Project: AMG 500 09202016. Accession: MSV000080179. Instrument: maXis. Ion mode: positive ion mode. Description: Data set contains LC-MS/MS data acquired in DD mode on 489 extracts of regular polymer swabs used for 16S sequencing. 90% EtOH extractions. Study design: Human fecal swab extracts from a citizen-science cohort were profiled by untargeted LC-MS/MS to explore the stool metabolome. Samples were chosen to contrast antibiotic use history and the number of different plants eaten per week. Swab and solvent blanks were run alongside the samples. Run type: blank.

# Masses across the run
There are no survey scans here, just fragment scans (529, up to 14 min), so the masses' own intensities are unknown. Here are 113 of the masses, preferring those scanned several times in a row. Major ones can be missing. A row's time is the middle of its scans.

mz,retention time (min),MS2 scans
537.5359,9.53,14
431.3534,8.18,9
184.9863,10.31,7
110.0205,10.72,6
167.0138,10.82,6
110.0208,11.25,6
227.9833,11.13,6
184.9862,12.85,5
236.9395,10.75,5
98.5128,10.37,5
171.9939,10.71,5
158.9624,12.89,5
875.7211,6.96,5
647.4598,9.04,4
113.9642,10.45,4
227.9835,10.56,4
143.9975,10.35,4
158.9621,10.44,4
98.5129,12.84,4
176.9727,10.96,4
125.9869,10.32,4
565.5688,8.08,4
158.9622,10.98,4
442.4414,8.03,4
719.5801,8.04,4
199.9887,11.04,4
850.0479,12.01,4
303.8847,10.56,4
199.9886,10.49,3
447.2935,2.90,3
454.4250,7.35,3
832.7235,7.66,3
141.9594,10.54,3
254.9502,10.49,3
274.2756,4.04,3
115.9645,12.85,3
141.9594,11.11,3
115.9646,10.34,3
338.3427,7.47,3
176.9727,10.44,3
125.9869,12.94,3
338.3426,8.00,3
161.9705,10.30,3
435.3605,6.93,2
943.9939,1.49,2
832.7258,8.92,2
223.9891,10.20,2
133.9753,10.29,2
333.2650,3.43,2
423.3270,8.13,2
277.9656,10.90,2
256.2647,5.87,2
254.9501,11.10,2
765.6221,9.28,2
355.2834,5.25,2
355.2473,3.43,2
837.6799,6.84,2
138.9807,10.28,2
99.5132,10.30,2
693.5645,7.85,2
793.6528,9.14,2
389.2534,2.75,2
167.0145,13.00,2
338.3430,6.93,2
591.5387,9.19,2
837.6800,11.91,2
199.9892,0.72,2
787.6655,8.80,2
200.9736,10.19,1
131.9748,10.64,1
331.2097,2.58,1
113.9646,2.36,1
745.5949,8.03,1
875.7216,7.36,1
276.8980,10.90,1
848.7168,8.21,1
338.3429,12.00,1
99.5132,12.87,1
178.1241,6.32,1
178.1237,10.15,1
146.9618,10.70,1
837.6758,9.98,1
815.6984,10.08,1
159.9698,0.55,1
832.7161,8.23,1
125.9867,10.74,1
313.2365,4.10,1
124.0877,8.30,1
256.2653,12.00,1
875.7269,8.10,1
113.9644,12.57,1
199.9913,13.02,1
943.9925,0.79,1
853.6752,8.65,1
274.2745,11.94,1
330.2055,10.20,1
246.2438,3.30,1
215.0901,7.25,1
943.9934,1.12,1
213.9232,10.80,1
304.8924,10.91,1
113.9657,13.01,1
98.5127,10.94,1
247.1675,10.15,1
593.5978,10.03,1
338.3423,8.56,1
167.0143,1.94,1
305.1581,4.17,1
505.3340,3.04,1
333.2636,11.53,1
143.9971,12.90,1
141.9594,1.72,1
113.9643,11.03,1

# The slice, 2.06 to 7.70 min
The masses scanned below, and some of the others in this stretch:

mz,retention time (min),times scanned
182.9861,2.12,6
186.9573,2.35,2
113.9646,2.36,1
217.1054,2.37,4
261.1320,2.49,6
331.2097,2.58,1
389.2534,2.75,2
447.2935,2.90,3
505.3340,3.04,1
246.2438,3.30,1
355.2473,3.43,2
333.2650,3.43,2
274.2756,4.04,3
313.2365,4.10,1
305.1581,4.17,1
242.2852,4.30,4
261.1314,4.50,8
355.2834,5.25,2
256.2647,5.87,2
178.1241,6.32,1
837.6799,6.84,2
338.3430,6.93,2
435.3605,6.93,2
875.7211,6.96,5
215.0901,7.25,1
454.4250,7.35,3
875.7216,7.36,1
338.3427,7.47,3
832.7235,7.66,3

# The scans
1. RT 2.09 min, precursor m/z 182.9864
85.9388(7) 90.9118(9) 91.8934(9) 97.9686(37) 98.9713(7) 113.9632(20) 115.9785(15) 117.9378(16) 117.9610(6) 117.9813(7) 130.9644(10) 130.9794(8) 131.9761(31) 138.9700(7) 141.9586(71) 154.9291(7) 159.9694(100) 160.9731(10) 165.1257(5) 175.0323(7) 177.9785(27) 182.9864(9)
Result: Reads as inorganic or metal-containing ion.

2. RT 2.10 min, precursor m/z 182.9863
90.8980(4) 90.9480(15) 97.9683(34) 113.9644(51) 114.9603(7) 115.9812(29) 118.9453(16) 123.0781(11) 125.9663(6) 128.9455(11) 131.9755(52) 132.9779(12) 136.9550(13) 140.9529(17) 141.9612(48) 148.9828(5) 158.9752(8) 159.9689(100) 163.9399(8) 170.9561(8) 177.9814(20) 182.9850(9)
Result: Reads as inorganic or metal-containing ion.

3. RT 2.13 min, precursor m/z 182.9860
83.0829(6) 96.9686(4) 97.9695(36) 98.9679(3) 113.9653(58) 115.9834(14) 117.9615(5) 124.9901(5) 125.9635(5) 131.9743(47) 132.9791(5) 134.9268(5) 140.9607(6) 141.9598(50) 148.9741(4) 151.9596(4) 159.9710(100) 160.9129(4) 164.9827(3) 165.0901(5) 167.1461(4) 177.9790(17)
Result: Reads as inorganic or metal-containing ion.

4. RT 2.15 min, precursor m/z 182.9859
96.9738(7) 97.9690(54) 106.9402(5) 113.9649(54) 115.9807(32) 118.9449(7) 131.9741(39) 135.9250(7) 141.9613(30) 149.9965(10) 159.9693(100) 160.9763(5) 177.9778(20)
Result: Reads as inorganic or metal-containing ion.

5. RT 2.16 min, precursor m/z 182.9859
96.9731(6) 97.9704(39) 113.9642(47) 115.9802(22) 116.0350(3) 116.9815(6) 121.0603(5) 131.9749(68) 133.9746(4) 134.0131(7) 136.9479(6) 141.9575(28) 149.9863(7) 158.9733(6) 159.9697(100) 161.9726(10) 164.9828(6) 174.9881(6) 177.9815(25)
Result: Reads as inorganic or metal-containing ion.

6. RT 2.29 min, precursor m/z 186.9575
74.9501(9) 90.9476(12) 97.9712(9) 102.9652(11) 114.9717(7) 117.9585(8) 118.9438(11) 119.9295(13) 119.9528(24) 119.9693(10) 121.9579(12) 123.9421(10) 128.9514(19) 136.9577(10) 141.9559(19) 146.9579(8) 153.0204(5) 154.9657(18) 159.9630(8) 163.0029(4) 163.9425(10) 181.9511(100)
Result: Reads as inorganic or metal-containing ion. This scan alone may not settle the call.

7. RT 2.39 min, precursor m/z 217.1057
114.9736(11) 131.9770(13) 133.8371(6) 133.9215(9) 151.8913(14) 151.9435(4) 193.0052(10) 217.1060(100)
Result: Ion formula probably C10H17O5+. This scan alone may not settle the call.

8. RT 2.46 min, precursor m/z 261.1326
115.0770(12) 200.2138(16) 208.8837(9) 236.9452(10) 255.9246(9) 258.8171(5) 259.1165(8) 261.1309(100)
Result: Ion formula probably C12H21O6+. This ion alone may not settle the call.

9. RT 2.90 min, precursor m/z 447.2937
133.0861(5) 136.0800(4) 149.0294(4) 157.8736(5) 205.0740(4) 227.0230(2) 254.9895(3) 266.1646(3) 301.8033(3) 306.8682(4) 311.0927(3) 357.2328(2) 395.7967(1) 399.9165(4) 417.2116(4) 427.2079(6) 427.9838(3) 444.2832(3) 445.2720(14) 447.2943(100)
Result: Ion formula probably C21H44NaO8+. This ion alone may not settle the call.

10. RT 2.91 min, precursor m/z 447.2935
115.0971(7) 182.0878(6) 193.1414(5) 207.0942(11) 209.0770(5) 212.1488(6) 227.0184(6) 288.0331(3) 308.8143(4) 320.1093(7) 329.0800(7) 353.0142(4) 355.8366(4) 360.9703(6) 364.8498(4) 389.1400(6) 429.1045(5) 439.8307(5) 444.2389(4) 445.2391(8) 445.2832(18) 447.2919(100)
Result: Ion formula probably C21H44NaO8+. This ion alone may not settle the call.

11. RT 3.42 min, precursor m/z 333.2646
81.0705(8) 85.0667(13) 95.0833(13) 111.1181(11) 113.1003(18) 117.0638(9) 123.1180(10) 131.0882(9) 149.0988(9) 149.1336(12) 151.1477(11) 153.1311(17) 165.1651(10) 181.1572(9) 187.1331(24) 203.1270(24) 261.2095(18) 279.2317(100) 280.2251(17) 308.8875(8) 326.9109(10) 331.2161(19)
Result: Ion formula probably C18H37O5+. This scan alone may not settle the call.
Fragment ions: 81.0705 = C6H9+ | 151.1477 = C11H19+ | 187.1331 = C10H19O3+ | 203.1270 = C10H19O4+ | 279.2317 = C18H31O2+ (loss of 3 H2O)
Structure candidates for C18H36O5 [M+H]+, most likely first: Isophloionolic acid, O=C(O)CCCCCCCC(O)C(O)CCCCCCCCO: 0.11 | 9,10,13-trihydroxystearic acid, CCCCCC(O)CCC(O)C(O)CCCCCCCC(=O)O: 0.06 | 9,10,12-trihydroxyoctadecanoic acid, CCCCCCC(O)CC(O)C(O)CCCCCCCC(=O)O: 0.04 | not listed: 0.79

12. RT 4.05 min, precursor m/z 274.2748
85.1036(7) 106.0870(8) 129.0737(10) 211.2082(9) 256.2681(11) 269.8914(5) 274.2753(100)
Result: Likely formula C16H35NO2 ([M+H]+, ion C16H36NO2+).

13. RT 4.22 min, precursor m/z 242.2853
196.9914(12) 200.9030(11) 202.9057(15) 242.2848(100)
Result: Ion formula probably C16H36N+.

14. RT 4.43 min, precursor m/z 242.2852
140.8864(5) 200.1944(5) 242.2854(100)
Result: Ion formula probably C16H36N+. This scan alone may not settle the call.

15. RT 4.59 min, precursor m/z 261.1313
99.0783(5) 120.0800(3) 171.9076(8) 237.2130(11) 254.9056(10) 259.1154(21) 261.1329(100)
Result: Neutral losses: C6H10O5 to 99.0783.

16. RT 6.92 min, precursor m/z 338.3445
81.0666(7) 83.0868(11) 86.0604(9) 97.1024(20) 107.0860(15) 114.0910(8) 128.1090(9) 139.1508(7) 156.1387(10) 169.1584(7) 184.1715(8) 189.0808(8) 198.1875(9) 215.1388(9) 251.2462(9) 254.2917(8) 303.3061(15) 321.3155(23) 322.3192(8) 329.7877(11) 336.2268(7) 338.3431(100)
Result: Neutral losses: H2O + NH3 to 303.3061.

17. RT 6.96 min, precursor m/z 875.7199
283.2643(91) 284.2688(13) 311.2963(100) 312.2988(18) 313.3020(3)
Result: Ion formula probably C50H99O11+.

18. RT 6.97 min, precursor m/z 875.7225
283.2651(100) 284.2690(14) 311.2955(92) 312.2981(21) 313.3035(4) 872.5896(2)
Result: Ion formula probably C50H99O11+.

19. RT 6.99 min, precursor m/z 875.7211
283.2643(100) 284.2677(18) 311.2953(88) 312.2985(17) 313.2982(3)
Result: Tentatively CCCCCCCCCCCCCCCCCC(=O)OCCOCCOCCOCCOCCOCCOCCOCCOC(=O)CCCCCCCCCCCCCCC or a related isomer (C50H98O11, [M+H]+).
Fragment ions: 283.2643 = C18H35O2+ | 311.2953 = C20H39O2+
Structure candidates for C50H98O11 [M+H]+, most likely first: CCCCCCCCCCCCCCCCCC(=O)OCCOCCOCCOCCOCCOCCOCCOCCOC(=O)CCCCCCCCCCCCCCC: 0.40 | not listed: 0.60

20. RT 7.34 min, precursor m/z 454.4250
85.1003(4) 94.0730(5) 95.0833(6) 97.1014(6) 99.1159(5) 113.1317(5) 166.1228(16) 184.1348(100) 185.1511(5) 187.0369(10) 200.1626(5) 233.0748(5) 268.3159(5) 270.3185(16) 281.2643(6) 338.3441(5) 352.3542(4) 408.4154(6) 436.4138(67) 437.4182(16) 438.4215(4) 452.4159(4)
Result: Composition C28H56NO3+; not identified further. This scan alone may not settle the call.

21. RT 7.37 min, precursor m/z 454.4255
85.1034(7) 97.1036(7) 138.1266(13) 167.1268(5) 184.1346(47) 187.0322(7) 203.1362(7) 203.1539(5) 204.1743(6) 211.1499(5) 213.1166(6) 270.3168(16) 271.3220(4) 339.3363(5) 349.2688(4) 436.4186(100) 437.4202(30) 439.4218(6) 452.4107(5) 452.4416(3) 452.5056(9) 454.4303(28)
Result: Composition C28H56NO3+; not identified further. This scan alone may not settle the call.

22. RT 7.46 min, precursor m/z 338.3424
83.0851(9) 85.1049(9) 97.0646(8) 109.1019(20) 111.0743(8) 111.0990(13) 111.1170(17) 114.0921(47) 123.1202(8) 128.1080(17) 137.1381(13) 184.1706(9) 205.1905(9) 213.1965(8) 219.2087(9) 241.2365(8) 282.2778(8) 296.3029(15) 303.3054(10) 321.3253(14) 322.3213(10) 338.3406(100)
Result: Ion formula probably C22H44NO+.

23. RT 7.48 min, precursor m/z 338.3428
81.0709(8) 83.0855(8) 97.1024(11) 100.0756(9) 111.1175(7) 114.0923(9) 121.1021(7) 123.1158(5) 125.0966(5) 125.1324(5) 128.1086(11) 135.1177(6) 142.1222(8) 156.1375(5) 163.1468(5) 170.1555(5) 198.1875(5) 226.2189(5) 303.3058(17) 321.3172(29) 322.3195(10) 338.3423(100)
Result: Composition C22H44NO+; not identified further. This scan alone may not settle the call.

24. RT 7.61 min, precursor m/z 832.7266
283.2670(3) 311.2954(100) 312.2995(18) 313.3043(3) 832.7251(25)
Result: Ion formula probably C48H98NO9+.
Fragment ions: 311.2954 = C20H39O2+ | 832.7251 = precursor
Structure candidates for C48H94O9 [M+NH4]+, most likely first: CCCCCCCCCCCCCCCCCC(=O)OCCOCCOCCOCCOCCOCCOC(=O)CCCCCCCCCCCCCCCCC: 0.44 | not listed: 0.56

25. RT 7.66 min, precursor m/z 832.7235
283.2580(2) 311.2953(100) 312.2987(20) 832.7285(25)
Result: Ion formula probably C48H98NO9+.
Fragment ions: 311.2953 = C20H39O2+ | 832.7285 = precursor
Structure candidates for C48H94O9 [M+NH4]+, most likely first: CCCCCCCCCCCCCCCCCC(=O)OCCOCCOCCOCCOCCOCCOC(=O)CCCCCCCCCCCCCCCCC: 0.44 | not listed: 0.56

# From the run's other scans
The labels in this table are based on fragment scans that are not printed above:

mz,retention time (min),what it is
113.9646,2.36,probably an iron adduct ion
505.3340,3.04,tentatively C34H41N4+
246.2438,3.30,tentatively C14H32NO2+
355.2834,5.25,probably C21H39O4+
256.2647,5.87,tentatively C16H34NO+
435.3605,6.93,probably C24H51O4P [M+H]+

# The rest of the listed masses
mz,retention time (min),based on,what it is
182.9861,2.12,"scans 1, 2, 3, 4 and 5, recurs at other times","probably an inorganic or metal-containing ion (perhaps background, or a peak's tail)"
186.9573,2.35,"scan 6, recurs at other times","probably an inorganic or metal-containing ion (perhaps background, or a peak's tail)"
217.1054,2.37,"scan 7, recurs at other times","tentatively C10H17O5+ (perhaps background, or a peak's tail)"
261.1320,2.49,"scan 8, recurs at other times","tentatively C12H21O6+ (perhaps background, or a peak's tail)"
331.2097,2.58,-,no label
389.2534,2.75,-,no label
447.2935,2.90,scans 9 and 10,tentatively C21H44NaO8+
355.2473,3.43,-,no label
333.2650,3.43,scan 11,tentatively C18H37O5+
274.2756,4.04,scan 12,probably C16H35NO2 [M+H]+
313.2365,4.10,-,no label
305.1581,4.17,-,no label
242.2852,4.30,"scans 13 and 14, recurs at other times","tentatively C16H36N+ (perhaps background, or a peak's tail)"
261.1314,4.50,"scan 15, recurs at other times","no label (perhaps background, or a peak's tail)"
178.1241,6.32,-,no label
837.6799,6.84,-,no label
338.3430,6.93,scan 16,no label
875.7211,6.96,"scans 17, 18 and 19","tentatively CCCCCCCCCCCCCCCCCC(=O)OCCOCCOCCOCCOCCOCCOCCOCCOC(=O)CCCCCCCCCCCCCCC or an isomer, C50H98O11 [M+H]+, usually a lab contaminant"
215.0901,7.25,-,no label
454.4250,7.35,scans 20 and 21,probably C28H56NO3+
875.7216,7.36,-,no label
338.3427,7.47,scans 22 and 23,tentatively C22H44NO+
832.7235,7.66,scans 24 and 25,tentatively C48H98NO9+